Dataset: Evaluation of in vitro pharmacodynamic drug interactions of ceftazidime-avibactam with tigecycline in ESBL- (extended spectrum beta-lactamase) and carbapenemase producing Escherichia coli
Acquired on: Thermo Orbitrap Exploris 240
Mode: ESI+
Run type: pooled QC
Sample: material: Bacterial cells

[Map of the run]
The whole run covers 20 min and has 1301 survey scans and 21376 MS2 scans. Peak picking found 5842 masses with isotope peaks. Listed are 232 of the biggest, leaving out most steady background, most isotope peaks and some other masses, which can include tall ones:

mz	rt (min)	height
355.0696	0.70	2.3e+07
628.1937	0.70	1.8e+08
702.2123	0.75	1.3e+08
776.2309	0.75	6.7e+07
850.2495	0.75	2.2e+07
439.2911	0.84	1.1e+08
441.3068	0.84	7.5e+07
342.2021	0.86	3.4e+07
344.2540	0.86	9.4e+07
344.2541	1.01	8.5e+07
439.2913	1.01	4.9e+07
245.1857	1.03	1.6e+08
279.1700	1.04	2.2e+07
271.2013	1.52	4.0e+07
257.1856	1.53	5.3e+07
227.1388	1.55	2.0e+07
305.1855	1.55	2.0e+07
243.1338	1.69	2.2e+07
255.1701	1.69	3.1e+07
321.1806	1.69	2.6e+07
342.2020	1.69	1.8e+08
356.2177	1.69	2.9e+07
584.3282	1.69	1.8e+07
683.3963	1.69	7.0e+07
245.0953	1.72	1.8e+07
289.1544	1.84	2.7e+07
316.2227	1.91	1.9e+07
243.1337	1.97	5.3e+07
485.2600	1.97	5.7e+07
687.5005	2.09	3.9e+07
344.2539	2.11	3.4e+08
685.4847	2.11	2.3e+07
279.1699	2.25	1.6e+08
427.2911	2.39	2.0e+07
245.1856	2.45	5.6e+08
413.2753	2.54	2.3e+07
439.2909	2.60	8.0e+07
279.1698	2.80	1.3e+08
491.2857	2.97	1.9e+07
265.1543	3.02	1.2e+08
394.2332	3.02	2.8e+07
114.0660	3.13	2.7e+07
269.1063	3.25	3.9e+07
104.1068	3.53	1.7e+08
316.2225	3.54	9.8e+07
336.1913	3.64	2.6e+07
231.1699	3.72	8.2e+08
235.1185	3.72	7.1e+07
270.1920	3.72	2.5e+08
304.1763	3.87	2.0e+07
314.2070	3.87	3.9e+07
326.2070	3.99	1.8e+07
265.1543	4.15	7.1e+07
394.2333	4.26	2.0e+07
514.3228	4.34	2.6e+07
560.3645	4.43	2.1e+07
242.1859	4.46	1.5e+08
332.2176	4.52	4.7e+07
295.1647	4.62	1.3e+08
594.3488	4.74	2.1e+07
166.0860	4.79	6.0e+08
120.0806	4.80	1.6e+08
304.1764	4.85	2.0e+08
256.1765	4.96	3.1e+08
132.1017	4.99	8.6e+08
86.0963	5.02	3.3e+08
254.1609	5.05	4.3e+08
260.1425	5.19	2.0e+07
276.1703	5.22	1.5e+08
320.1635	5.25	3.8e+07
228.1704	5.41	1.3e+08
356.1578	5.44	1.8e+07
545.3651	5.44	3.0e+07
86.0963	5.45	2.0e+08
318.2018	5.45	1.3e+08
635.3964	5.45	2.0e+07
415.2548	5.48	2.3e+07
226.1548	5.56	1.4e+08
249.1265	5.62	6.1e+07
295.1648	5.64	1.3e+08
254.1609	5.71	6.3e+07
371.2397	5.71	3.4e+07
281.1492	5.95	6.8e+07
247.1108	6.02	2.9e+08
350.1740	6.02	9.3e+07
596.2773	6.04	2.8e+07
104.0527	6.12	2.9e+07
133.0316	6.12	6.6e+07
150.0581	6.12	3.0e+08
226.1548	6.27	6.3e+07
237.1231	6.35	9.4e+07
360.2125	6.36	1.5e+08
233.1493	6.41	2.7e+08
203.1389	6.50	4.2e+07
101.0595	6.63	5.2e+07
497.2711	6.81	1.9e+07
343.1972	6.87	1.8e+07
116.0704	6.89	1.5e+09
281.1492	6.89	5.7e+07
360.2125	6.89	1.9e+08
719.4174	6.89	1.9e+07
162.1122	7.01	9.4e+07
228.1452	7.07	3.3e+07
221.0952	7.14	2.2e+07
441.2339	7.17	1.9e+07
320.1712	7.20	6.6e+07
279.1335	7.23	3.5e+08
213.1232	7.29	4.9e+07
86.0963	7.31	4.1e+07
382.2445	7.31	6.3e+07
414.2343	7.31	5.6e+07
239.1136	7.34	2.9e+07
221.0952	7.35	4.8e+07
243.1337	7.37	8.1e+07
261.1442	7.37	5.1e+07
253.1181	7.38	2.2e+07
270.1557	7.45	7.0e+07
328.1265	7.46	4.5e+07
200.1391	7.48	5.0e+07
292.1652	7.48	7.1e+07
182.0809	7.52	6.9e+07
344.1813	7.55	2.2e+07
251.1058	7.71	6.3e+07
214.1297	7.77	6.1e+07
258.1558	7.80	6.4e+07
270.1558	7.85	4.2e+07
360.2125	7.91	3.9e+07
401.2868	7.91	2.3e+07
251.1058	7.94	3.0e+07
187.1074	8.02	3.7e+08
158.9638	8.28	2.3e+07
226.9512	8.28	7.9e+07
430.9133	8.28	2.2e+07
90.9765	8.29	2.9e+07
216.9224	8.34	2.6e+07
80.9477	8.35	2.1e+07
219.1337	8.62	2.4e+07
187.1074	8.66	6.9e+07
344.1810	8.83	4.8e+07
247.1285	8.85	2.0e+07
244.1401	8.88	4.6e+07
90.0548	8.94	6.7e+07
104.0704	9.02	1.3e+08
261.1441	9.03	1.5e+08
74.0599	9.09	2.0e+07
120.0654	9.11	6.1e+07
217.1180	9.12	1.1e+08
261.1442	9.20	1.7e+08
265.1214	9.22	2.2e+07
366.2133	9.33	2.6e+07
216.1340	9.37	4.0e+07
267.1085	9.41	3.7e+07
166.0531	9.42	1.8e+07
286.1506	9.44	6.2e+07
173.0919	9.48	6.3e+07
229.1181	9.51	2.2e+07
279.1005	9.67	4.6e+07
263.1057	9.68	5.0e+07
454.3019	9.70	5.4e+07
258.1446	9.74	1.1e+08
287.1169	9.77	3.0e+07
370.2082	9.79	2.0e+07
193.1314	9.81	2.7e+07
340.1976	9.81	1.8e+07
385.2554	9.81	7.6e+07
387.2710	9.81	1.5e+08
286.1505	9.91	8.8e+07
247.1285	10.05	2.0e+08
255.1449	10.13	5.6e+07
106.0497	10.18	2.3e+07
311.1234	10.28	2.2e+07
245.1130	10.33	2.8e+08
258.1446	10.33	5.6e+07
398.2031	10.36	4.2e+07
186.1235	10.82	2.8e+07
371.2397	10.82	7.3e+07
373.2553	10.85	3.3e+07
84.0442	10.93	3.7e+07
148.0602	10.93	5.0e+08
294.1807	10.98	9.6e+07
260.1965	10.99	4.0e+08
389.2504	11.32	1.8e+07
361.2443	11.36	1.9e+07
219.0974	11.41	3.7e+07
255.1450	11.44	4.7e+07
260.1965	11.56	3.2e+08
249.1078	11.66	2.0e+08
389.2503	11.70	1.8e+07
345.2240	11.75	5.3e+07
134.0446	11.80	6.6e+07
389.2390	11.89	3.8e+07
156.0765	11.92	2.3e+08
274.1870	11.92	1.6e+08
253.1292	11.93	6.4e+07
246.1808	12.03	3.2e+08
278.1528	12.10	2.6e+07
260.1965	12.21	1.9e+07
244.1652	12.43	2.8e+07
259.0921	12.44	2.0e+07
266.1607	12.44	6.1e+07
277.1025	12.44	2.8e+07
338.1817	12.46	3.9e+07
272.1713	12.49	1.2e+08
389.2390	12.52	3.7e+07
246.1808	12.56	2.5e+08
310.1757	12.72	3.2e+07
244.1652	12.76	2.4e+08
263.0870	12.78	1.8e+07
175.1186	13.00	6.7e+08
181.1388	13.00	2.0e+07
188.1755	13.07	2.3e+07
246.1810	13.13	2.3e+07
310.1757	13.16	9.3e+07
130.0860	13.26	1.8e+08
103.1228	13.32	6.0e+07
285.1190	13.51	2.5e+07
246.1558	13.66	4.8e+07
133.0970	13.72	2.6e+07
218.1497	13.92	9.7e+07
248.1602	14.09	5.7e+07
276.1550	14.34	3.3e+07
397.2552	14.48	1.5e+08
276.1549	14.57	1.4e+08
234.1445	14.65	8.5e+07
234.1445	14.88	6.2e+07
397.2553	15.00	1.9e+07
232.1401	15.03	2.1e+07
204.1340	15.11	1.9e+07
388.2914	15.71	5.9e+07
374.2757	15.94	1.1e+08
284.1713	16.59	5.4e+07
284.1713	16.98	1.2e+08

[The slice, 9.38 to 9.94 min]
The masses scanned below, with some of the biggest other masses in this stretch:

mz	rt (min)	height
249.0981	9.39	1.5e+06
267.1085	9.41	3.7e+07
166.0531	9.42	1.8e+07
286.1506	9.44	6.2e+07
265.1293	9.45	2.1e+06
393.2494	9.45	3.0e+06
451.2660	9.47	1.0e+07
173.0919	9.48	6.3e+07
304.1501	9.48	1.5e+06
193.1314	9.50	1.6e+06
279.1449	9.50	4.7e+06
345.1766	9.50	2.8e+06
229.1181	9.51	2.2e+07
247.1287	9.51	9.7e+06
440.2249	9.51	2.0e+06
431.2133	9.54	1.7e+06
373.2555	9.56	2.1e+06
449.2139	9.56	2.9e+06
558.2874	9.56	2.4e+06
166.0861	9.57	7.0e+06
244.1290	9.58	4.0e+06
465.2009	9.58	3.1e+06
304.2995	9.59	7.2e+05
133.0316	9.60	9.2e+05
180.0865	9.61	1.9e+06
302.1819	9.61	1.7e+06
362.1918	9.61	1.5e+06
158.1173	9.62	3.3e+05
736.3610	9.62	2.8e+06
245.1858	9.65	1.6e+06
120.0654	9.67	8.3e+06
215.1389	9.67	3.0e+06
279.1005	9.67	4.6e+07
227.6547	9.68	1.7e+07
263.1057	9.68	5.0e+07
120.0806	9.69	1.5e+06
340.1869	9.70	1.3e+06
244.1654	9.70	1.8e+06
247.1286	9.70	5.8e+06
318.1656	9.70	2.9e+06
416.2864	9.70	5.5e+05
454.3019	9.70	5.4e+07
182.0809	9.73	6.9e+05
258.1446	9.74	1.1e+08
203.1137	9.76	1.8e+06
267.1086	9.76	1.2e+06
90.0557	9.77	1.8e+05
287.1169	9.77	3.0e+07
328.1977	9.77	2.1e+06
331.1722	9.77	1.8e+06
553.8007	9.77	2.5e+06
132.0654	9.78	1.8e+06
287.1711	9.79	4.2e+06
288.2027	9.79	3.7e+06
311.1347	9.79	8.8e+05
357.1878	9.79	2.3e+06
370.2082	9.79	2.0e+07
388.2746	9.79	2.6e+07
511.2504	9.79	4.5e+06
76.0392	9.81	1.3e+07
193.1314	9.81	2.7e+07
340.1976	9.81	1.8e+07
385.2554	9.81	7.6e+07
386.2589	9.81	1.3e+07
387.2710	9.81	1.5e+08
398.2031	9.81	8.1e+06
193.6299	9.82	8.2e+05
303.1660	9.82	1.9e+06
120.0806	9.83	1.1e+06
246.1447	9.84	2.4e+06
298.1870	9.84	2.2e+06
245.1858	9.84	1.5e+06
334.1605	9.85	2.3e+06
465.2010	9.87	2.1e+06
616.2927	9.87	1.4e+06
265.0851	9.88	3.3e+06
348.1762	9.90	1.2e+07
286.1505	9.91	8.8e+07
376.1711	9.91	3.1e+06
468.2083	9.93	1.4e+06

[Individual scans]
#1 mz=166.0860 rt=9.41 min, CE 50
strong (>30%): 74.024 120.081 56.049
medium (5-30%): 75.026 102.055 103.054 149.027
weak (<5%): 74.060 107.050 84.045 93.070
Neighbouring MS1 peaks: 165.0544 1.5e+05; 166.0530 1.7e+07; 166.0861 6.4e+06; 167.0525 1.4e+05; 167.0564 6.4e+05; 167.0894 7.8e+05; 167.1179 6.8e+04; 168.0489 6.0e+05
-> [M+H]+ of C9H11NO2, probably Phenylalanine, NC(Cc1ccccc1)C(=O)O. Estimated probability 0.85. The spectrum may be mixed.
Peak formulas, by exact mass:
  56.049: C3H6N+
  74.024: C2H4NO2+ loss of C7H8
  74.060: C3H8NO+ loss of C6H4O
  102.055: C4H8NO2+ loss of C5H4
  103.054: C8H7+ loss of CH5NO2
  120.081: C8H10N+ phenylalanine immonium
Possible structures for C9H11NO2 [M+H]+ (probability):
  Phenylalanine, NC(Cc1ccccc1)C(=O)O 0.85
  not listed 0.15

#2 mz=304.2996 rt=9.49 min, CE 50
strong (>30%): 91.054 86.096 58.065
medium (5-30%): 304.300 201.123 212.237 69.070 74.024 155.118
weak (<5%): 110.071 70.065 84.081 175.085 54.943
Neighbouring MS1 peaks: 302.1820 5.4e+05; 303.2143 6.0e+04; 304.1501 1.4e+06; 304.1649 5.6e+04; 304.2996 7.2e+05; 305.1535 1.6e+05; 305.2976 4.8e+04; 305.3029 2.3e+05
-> Likely Benzododecinium, CCCCCCCCCCCC[N+](C)(C)Cc1ccccc1 or a close isomer (C21H38N, [M]+). Estimated probability 0.89. Class: Benzene and substituted derivatives. The spectrum may be mixed.
Peak formulas, by exact mass:
  58.065: C3H8N+
  69.070: C5H9+
  86.096: C5H12N+
  91.054: C7H7+
  212.237: C14H30N+ loss of C7H8
  304.300: C21H38N+ precursor

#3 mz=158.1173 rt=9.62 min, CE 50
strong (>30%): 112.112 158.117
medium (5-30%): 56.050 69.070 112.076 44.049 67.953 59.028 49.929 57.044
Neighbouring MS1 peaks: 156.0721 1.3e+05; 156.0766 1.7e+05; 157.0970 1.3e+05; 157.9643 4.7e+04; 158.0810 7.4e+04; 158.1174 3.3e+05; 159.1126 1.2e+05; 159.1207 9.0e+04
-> Precursor loses CH2O2 to 112.112, C2H6O to 112.076. Low-mass fragments fit 112.112 C7H14N+, 112.076 C6H10NO+, 69.070 C5H9+, 56.050 C3H6N+, 44.049 C2H6N+.

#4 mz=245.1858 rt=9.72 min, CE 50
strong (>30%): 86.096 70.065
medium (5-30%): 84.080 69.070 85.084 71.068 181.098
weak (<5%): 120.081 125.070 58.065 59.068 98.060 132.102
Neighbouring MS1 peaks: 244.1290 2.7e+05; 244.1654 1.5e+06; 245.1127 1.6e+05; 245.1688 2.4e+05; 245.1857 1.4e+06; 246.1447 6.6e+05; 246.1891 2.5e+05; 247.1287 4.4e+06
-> Tentatively H-Leu-Ile-OH, CCC(C)C(NC(=O)C(N)CC(C)C)C(=O)O or a related isomer (C12H24N2O3, [M+H]+). Estimated probability 0.56. Class: Carboxylic acids and derivatives.
Peak formulas, by exact mass:
  69.070: C5H9+
  70.065: C4H8N+
  84.080: C5H10N+
  86.096: C5H12N+

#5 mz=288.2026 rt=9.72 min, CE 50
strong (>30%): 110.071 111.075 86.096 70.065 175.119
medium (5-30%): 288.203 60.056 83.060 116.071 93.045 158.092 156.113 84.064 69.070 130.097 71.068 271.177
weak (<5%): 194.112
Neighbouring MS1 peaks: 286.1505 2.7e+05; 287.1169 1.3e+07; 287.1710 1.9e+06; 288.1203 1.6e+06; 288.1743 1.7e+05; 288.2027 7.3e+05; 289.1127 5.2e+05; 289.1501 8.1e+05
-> Tentatively isoleucylarginine, CCC(C)C(N)C(=O)NC(CCCN=C(N)N)C(=O)O or a related isomer (C12H25N5O3, [M+H]+). Estimated probability 0.54. The spectrum may be mixed.
Peak formulas, by exact mass:
  69.070: C5H9+
  70.065: C4H8N+
  83.060: C4H7N2+
  86.096: C5H12N+
  93.045: C5H5N2+
  110.071: C5H8N3+
  116.071: C5H10NO2+
  130.097: C5H12N3O+
  156.113: C7H14N3O+
  158.092: C6H12N3O2+
  175.119: C6H15N4O2+
  288.203: C12H26N5O3+ precursor

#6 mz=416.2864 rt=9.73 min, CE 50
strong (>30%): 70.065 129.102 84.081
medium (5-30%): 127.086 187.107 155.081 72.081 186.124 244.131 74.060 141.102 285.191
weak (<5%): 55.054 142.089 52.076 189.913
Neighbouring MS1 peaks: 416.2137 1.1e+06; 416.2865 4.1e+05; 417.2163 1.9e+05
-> Ion formula probably C19H38N5O5+. Estimated probability 0.53. The spectrum may be mixed.
Peak formulas, by exact mass:
  55.054: C4H7+
  70.065: C4H8N+
  72.081: C4H10N+
  74.060: C3H8NO+
  84.081: C5H10N+
  127.086: C6H11N2O+
  129.102: C6H13N2O+
  141.102: C7H13N2O+
  155.081: C7H11N2O2+
  186.124: C8H16N3O2+
  187.107: C8H15N2O3+
  285.191: C13H25N4O3+

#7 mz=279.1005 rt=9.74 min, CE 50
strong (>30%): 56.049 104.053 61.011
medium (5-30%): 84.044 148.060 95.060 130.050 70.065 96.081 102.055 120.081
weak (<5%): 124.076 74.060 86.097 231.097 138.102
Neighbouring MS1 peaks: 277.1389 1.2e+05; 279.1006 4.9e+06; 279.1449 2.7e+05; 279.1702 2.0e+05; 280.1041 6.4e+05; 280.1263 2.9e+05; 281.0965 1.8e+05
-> Tentatively Met-Glu, CSCCC(N)C(=O)NC(CCC(=O)O)C(=O)O or a related isomer (C10H18N2O5S, [M+H]+). Estimated probability 0.61.
Peak formulas, by exact mass:
  56.049: C3H6N+
  61.011: C2H5S+
  70.065: C4H8N+
  74.060: C3H8NO+
  84.044: C4H6NO+
  95.060: C5H7N2+
  96.081: C6H10N+
  102.055: C4H8NO2+
  104.053: C4H10NS+
  120.081: C8H10N+
  124.076: C7H10NO+
  130.050: C5H8NO3+
  148.060: C5H10NO4+

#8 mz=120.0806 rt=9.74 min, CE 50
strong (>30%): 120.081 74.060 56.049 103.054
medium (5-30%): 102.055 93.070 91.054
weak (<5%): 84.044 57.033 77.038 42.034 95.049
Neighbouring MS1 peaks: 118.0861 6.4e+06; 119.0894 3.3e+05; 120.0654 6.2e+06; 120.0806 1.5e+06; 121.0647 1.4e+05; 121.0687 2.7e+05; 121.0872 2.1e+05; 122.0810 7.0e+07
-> The ion is C8H10N+. Estimated probability 1.00. The spectrum may be mixed.
Peak formulas, by exact mass:
  56.049: C3H6N+ loss of C5H4
  77.038: C6H5+ loss of C2H5N
  91.054: C7H7+ loss of CH3N
  93.070: C7H9+ loss of HCN
  103.054: C8H7+ loss of NH3
  120.081: C8H10N+ precursor

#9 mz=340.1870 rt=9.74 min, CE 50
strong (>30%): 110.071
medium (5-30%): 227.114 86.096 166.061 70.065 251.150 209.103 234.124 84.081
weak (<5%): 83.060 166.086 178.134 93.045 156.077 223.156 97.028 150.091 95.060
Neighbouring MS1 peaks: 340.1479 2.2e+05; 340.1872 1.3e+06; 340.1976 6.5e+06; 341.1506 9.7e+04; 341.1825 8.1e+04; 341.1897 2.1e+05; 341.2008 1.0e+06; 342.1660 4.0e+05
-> Low-mass fragments fit 110.071 C5H8N3+, 86.096 C5H12N+, 84.081 C5H10N+, 70.065 C4H8N+. The spectrum may be mixed.

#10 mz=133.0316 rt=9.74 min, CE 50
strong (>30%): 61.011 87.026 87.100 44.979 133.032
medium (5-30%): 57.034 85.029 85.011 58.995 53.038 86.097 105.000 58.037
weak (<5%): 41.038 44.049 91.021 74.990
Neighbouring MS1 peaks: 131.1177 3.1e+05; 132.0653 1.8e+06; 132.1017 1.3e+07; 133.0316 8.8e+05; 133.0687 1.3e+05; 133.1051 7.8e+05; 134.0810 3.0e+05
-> C5H9O2S+; most likely C5H8O2S as [M+H]+. No structure assigned. Estimated probability 0.73. The spectrum may be mixed.
Peak formulas, by exact mass:
  41.038: C3H5+ loss of C2H4O2S
  44.979: CHS+ loss of C4H8O2
  53.038: C4H5+ loss of CH4O2S
  57.034: C3H5O+ loss of C2H4OS
  58.995: C2H3S+ loss of C3H6O2
  61.011: C2H5S+ loss of C3H4O2
  85.011: C4H5S+ loss of CH4O2
  85.029: C4H5O2+ loss of CH4S
  87.026: C4H7S+ loss of CH2O2
  105.000: C3H5O2S+ loss of C2H4
  133.032: C5H9O2S+ precursor
Possible structures for C5H8O2S [M+H]+ (probability):
  3-methylsulfanyloxolan-2-one, CSC1CCOC1=O 0.19
  not listed 0.81

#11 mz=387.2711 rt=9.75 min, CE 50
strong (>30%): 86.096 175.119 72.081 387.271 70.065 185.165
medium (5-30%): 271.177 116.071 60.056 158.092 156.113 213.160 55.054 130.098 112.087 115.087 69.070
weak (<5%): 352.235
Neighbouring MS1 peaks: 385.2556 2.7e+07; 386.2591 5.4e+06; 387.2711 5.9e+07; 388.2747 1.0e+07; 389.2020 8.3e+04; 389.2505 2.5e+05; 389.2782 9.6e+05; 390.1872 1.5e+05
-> Tentatively VIR, CCC(C)C(NC(=O)C(N)C(C)C)C(=O)NC(CCCN=C(N)N)C(=O)O or a related isomer (C17H34N6O4, [M+H]+). Estimated probability 0.52. Class: Polypeptides.
Peak formulas, by exact mass:
  55.054: C4H7+
  69.070: C5H9+
  70.065: C4H8N+
  72.081: C4H10N+
  86.096: C5H12N+
  112.087: C5H10N3+
  115.087: C5H11N2O+
  116.071: C5H10NO2+
  130.098: C5H12N3O+
  156.113: C7H14N3O+
  158.092: C6H12N3O2+
  175.119: C6H15N4O2+
  185.165: C10H21N2O+
  213.160: C11H21N2O2+
  271.177: C12H23N4O3+
  352.235: C17H30N5O3+ loss of H2O + NH3
  387.271: C17H35N6O4+ precursor
Possible structures for C17H34N6O4 [M+H]+ (probability):
  VIR, CCC(C)C(NC(=O)C(N)C(C)C)C(=O)NC(CCCN=C(N)N)C(=O)O 0.18
  valylleucylarginine, CC(C)CC(NC(=O)C(N)C(C)C)C(=O)NC(CCCN=C(N)N)C(=O)O 0.10
  not listed 0.72

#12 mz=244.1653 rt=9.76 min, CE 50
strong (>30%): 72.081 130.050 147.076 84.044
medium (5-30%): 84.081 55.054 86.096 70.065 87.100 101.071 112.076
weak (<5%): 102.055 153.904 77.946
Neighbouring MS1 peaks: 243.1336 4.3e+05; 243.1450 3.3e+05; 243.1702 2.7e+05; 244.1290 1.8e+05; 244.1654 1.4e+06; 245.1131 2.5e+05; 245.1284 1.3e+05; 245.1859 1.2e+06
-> Ion formula probably C11H22N3O3+. Possibly formed in the source. Estimated probability 0.80.
Peak formulas, by exact mass:
  55.054: C4H7+
  70.065: C4H8N+
  72.081: C4H10N+
  84.044: C4H6NO+
  84.081: C5H10N+
  86.096: C5H12N+
  101.071: C4H9N2O+
  102.055: C4H8NO2+
  112.076: C6H10NO+
  130.050: C5H8NO3+
  147.076: C5H11N2O3+ loss of C6H11N

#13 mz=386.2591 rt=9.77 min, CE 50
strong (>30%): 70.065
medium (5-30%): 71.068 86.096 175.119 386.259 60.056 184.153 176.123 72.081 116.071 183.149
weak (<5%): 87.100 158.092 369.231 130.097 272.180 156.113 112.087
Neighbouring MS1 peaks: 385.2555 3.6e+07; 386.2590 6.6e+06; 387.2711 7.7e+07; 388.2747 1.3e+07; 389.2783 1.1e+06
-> C17H33N6O4+; most likely C17H32N6O4 as [M+H]+. No structure assigned. Estimated probability 0.91. Class: Polypeptides. What was isolated is the M+1 isotope of that ion.

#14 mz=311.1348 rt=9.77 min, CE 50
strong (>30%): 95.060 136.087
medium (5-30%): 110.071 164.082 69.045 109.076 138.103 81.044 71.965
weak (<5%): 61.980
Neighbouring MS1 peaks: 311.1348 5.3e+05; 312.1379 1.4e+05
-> Ion formula probably C13H19N4O5+. Estimated probability 0.85.
Peak formulas, by exact mass:
  69.045: C3H5N2+
  81.044: C4H5N2+
  95.060: C5H7N2+
  109.076: C6H9N2+
  110.071: C5H8N3+
  136.087: C7H10N3+
  138.103: C7H12N3+
  164.082: C8H10N3O+

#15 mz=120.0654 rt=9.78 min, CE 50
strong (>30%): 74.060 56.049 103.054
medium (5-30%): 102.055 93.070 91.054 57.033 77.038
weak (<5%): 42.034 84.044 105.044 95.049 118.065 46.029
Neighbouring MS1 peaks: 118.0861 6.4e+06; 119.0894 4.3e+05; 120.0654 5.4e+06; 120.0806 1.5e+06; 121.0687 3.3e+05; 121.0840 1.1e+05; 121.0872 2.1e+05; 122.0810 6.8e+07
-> Tentatively threonine, CC(O)C(N)C(=O)O (C4H9NO3, [M+H]+). Estimated probability 0.59. Class: Carboxylic acids and derivatives.
Peak formulas, by exact mass:
  56.049: C3H6N+ loss of CH2O2 + H2O
  57.033: C3H5O+ loss of CH5NO2
  74.060: C3H8NO+ loss of CH2O2
  102.055: C4H8NO2+ loss of H2O
Possible structures for C4H9NO3 [M+H]+ (probability):
  threonine, CC(O)C(N)C(=O)O 0.59
  O=C(O)CNCCO 0.07
  not listed 0.34

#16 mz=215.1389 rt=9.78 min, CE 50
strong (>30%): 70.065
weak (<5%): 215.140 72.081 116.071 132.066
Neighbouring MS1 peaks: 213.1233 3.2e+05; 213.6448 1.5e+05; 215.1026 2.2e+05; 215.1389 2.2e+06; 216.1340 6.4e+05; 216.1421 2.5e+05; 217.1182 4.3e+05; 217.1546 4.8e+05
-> Tentatively H-Pro-Val-OH, CC(C)C(NC(=O)C1CCCN1)C(=O)O or a related isomer (C10H18N2O3, [M+H]+). Estimated probability 0.55. Class: Carboxylic acids and derivatives.
Peak formulas, by exact mass:
  70.065: C4H8N+
  215.140: C10H19N2O3+ precursor
Possible structures for C10H18N2O3 [M+H]+ (probability):
  H-Pro-Val-OH, CC(C)C(NC(=O)C1CCCN1)C(=O)O 0.39
  not listed 0.61

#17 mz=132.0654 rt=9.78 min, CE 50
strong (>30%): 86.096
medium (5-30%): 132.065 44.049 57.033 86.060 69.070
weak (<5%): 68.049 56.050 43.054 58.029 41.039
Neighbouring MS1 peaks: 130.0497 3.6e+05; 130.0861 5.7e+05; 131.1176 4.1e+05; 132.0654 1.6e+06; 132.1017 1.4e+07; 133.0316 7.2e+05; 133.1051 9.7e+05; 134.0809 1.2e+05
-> The ion is C5H10NO3+. Much of the strong signal is not assigned to this ion. The spectrum may be mixed.

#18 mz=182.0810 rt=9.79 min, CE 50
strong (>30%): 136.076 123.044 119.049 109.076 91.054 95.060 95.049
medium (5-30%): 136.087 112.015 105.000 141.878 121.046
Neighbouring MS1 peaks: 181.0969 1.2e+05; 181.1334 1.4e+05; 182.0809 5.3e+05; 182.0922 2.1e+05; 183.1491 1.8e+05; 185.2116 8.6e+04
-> [M+H]+ of C9H11NO3, probably Tyrosine, NC(Cc1ccc(O)cc1)C(=O)O. Estimated probability 0.90. Class: Carboxylic acids and derivatives.
Peak formulas, by exact mass:
  91.054: C7H7+ benzyl/tropylium
  95.049: C6H7O+ (piece *c1ccc(O)cc1)
  112.015: C5H4O3+•
  119.049: C8H7O+ loss of CH5NO2
  123.044: C7H7O2+ loss of C2H5NO
  136.076: C8H10NO+ tyrosine immonium
Possible structures for C9H11NO3 [M+H]+ (probability):
  Tyrosine, NC(Cc1ccc(O)cc1)C(=O)O 0.90
  not listed 0.10

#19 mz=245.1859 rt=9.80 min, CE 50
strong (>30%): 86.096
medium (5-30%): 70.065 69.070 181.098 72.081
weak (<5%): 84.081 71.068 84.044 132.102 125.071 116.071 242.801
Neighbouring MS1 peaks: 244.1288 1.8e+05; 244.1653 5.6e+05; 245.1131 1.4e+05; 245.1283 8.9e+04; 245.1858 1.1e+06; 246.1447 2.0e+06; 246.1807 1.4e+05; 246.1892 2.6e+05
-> Tentatively H-Leu-Ile-OH, CCC(C)C(NC(=O)C(N)CC(C)C)C(=O)O or a related isomer (C12H24N2O3, [M+H]+). Estimated probability 0.57.
Peak formulas, by exact mass:
  69.070: C5H9+
  70.065: C4H8N+
  72.081: C4H10N+
  84.081: C5H10N+
  86.096: C5H12N+

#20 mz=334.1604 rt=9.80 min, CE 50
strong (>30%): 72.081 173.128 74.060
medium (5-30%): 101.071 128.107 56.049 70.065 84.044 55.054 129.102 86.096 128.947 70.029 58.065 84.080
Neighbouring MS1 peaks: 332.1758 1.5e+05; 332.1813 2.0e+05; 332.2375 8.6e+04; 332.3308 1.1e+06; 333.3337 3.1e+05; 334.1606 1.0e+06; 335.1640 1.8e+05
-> Tentatively Thr-Val-Asp, CC(C)C(NC(=O)C(N)C(C)O)C(=O)NC(CC(=O)O)C(=O)O or a related isomer (C13H23N3O7, [M+H]+). Estimated probability 0.54. Class: Polypeptides.
Peak formulas, by exact mass:
  55.054: C4H7+
  56.049: C3H6N+
  58.065: C3H8N+
  70.029: C3H4NO+
  70.065: C4H8N+
  72.081: C4H10N+
  74.060: C3H8NO+
  84.044: C4H6NO+
  84.080: C5H10N+
  86.096: C5H12N+
  101.071: C4H9N2O+
  128.107: C7H14NO+
  129.102: C6H13N2O+
  173.128: C8H17N2O2+

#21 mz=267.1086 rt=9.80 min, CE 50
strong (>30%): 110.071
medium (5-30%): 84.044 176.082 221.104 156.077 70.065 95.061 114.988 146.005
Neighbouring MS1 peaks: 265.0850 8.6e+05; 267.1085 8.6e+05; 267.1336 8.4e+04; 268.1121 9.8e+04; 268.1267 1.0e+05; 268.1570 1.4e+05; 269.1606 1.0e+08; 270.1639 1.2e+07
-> Tentatively O=C1CCC(C(=O)NC(Cc2cnc[nH]2)C(=O)O)N1 or a related isomer (C11H14N4O4, [M+H]+). Estimated probability 0.52. Class: Carboxylic acids and derivatives.
Peak formulas, by exact mass:
  70.065: C4H8N+
  84.044: C4H6NO+
  95.061: C5H7N2+
  110.071: C5H8N3+
  156.077: C6H10N3O2+
  176.082: C9H10N3O+ loss of C2H5NO3
Possible structures for C11H14N4O4 [M+H]+ (probability):
  O=C1CCC(C(=O)NC(Cc2cnc[nH]2)C(=O)O)N1 0.36
  not listed 0.64

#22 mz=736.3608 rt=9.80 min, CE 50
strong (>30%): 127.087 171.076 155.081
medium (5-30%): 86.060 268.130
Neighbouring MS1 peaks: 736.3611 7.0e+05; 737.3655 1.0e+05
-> Ion formula probably C32H50N9O11+. A better scan would help confirm this. Estimated probability 0.77.
Peak formulas, by exact mass:
  86.060: C4H8NO+
  127.087: C6H11N2O+
  155.081: C7H11N2O2+
  171.076: C7H11N2O3+
  268.130: C13H14N7+

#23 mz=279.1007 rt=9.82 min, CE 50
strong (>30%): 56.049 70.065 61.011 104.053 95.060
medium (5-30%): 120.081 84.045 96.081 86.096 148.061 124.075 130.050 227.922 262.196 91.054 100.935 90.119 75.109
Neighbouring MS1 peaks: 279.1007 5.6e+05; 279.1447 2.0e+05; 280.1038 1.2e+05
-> Tentatively Met-Glu, CSCCC(N)C(=O)NC(CCC(=O)O)C(=O)O or a related isomer (C10H18N2O5S, [M+H]+). Estimated probability 0.57. Class: Carboxylic acids and derivatives.
Peak formulas, by exact mass:
  56.049: C3H6N+
  61.011: C2H5S+
  70.065: C4H8N+
  84.045: C4H6NO+
  86.096: C5H12N+
  91.054: C7H7+
  95.060: C5H7N2+
  96.081: C6H10N+
  104.053: C4H10NS+
  120.081: C8H10N+
  124.075: C7H10NO+
  130.050: C5H8NO3+
  148.061: C5H10NO4+

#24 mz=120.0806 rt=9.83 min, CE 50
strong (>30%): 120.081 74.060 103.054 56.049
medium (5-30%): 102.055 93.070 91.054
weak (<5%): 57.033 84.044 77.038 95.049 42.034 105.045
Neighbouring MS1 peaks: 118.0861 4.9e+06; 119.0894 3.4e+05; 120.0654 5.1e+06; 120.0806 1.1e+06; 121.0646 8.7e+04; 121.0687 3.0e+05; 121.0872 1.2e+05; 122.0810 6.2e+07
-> The ion is C8H10N+. Estimated probability 1.00. The spectrum may be mixed.
Peak formulas, by exact mass:
  56.049: C3H6N+ loss of C5H4
  77.038: C6H5+ loss of C2H5N
  91.054: C7H7+ loss of CH3N
  93.070: C7H9+ loss of HCN
  103.054: C8H7+ loss of NH3
  120.081: C8H10N+ precursor

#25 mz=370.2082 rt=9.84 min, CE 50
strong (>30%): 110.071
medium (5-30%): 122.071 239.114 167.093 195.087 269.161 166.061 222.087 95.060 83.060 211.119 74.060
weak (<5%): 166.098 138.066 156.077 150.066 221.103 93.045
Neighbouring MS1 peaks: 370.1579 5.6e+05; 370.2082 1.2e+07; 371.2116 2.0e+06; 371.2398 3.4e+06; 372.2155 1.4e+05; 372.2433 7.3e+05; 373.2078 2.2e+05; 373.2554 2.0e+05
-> Tentatively CCC(C)C(NC(=O)C(Cc1cnc[nH]1)NC(=O)C(N)C(C)O)C(=O)O or a related isomer (C16H27N5O5, [M+H]+). Estimated probability 0.51. Class: Polypeptides.
Peak formulas, by exact mass:
  74.060: C3H8NO+
  83.060: C4H7N2+
  93.045: C5H5N2+
  95.060: C5H7N2+
  110.071: C5H8N3+
  122.071: C6H8N3+
  138.066: C6H8N3O+
  150.066: C7H8N3O+
  156.077: C6H10N3O2+
  166.061: C7H8N3O2+
  166.098: C8H12N3O+
  167.093: C7H11N4O+
  195.087: C8H11N4O2+
  211.119: C9H15N4O2+
  221.103: C10H13N4O2+
  222.087: C10H12N3O3+
  239.114: C10H15N4O3+
  269.161: C12H21N4O3+

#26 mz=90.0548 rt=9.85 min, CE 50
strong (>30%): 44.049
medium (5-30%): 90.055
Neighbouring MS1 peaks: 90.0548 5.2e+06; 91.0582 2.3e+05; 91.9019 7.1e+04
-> C3H8NO2+; most likely C3H7NO2 as [M+H]+. No structure assigned. A better scan would help confirm this. Estimated probability 0.78.
Peak formulas, by exact mass:
  44.049: C2H6N+ loss of CH2O2
  90.055: C3H8NO2+ precursor
Possible structures for C3H7NO2 [M+H]+ (probability):
  Alanine, CC(N)C(=O)O 0.31
  beta-Alanine, NCCC(=O)O 0.05
  Sarcosine, CNCC(=O)O 0.03
  not listed 0.61

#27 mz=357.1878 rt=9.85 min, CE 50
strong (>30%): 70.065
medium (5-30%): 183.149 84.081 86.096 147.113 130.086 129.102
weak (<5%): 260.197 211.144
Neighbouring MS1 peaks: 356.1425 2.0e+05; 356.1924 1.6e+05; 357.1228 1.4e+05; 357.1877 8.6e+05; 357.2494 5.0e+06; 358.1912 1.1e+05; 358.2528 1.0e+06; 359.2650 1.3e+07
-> Ion formula probably C14H25N6O5+. Estimated probability 0.69. The spectrum may be mixed.
Peak formulas, by exact mass:
  70.065: C4H8N+
  84.081: C5H10N+
  86.096: C5H12N+
  129.102: C6H13N2O+
  130.086: C6H12NO2+
  147.113: C6H15N2O2+
  183.149: C10H19N2O+
Possible structures for C14H24N6O5 [M+H]+ (probability):
  PyroGlu-Ala-Arg, CC(NC(=O)C1CCC(=O)N1)C(=O)NC(CCCN=C(N)N)C(=O)O 0.25
  not listed 0.75

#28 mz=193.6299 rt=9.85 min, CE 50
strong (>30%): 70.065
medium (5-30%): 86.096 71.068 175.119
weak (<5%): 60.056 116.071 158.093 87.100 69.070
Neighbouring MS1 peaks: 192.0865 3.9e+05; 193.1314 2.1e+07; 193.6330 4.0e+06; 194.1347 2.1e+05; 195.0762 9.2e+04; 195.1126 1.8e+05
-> Unknown. The spectrum may be mixed.

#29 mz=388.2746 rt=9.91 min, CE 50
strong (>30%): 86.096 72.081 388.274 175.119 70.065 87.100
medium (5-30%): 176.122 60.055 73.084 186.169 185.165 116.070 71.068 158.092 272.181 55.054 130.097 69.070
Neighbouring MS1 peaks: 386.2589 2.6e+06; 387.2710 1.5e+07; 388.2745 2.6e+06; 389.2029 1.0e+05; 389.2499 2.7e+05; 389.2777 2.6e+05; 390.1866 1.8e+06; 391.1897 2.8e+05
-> Tentatively VIR, CCC(C)C(NC(=O)C(N)C(C)C)C(=O)NC(CCCN=C(N)N)C(=O)O or a related isomer (C17H34N6O4, [M+H]+). Estimated probability 0.52. Class: Polypeptides. What was isolated is the M+1 isotope of that ion.

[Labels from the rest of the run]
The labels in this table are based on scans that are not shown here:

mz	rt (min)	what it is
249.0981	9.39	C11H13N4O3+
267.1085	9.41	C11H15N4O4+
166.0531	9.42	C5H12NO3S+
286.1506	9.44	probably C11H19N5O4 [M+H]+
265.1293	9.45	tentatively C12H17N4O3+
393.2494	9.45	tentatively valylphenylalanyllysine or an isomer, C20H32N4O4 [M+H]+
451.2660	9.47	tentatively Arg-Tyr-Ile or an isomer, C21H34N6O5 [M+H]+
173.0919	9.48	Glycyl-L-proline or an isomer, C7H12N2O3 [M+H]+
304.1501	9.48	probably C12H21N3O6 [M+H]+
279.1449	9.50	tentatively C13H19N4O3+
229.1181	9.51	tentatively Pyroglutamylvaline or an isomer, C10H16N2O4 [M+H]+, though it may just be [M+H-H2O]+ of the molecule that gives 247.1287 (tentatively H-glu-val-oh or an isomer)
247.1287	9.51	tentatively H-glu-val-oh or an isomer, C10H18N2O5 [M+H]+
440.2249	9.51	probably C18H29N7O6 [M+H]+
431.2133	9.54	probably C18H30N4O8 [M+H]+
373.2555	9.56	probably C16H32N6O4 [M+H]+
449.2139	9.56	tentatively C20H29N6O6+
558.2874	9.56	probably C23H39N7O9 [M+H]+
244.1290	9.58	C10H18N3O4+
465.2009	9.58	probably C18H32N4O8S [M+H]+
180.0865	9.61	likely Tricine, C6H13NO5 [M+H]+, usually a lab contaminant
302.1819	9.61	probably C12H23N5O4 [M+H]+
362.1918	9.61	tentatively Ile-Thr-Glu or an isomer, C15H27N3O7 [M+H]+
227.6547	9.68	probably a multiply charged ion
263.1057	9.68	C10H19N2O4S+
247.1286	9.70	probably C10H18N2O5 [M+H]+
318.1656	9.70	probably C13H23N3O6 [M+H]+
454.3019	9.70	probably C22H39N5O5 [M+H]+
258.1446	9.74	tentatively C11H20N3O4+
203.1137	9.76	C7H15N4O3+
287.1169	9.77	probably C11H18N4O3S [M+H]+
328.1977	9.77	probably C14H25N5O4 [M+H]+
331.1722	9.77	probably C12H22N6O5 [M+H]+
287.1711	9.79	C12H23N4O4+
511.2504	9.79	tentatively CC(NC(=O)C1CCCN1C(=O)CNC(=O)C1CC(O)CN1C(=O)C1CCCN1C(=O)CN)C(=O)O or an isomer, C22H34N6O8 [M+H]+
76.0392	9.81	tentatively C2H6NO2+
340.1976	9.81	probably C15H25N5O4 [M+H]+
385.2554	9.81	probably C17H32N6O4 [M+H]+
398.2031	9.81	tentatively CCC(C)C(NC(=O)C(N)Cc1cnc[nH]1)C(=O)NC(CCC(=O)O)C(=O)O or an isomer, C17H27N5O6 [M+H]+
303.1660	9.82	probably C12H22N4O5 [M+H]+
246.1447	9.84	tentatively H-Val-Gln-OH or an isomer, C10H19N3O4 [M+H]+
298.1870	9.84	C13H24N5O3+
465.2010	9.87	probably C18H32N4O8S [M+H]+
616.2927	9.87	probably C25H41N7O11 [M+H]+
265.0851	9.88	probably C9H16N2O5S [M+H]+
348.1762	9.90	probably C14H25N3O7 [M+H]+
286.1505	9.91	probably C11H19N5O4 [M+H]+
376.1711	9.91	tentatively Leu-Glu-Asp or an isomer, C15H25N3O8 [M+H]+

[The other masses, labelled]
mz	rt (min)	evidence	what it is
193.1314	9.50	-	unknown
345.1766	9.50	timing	probably [2M+H]+ of the molecule that gives 173.0919 (Glycyl-L-proline or an isomer)
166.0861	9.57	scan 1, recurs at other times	likely Phenylalanine, C9H11NO2 [M+H]+ (the spectrum may be mixed) (perhaps background, or a peak's tail)
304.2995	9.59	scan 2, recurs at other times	likely Benzododecinium or an isomer, C21H38N [M]+ (the spectrum may be mixed), usually a lab contaminant (perhaps background, or a peak's tail)
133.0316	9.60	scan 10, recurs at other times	probably C5H8O2S [M+H]+ (the spectrum may be mixed) (perhaps background, or a peak's tail)
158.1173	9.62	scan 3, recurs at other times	unknown (perhaps background, or a peak's tail)
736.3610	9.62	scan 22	tentatively C32H50N9O11+
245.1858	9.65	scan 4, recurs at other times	tentatively H-Leu-Ile-OH or an isomer, C12H24N2O3 [M+H]+ (perhaps background, or a peak's tail)
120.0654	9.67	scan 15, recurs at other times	tentatively threonine, C4H9NO3 [M+H]+ (perhaps background, or a peak's tail)
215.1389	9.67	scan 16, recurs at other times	tentatively H-Pro-Val-OH or an isomer, C10H18N2O3 [M+H]+ (perhaps background, or a peak's tail)
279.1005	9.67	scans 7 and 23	tentatively Met-Glu or an isomer, C10H18N2O5S [M+H]+
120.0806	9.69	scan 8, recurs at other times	C8H10N+ (the spectrum may be mixed) (perhaps background, or a peak's tail)
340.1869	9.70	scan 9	unknown
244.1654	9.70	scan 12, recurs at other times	tentatively C11H22N3O3+ (perhaps background, or a peak's tail)
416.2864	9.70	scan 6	tentatively C19H38N5O5+ (the spectrum may be mixed)
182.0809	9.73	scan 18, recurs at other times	likely Tyrosine, C9H11NO3 [M+H]+ (perhaps background, or a peak's tail)
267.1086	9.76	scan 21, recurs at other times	tentatively O=C1CCC(C(=O)NC(Cc2cnc[nH]2)C(=O)O)N1 or an isomer, C11H14N4O4 [M+H]+ (perhaps background, or a peak's tail)
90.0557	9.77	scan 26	probably C3H7NO2 [M+H]+
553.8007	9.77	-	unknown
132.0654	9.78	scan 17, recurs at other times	probably C5H10NO3+ (the spectrum may be mixed) (perhaps background, or a peak's tail)
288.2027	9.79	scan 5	tentatively isoleucylarginine or an isomer, C12H25N5O3 [M+H]+ (the spectrum may be mixed)
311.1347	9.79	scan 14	tentatively C13H19N4O5+
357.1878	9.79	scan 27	tentatively C14H25N6O5+ (the spectrum may be mixed)
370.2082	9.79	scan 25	tentatively CCC(C)C(NC(=O)C(Cc1cnc[nH]1)NC(=O)C(N)C(C)O)C(=O)O or an isomer, C16H27N5O5 [M+H]+
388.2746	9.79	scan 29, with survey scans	probably an isotope peak of 387.2710
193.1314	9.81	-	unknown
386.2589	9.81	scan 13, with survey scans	probably an isotope peak of 385.2554
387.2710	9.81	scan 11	tentatively VIR or an isomer, C17H34N6O4 [M+H]+
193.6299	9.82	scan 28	unknown
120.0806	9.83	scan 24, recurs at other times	C8H10N+ (the spectrum may be mixed) (perhaps background, or a peak's tail)
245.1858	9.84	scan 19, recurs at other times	tentatively H-Leu-Ile-OH or an isomer, C12H24N2O3 [M+H]+ (perhaps background, or a peak's tail)
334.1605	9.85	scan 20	tentatively Thr-Val-Asp or an isomer, C13H23N3O7 [M+H]+
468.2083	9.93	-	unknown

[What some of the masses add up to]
- At 9.48 min, 2 masses probably come from one molecule, Glycyl-L-proline or an isomer (C7H12N2O3): 173.0919 [M+H]+ and 345.1766 [2M+H]+.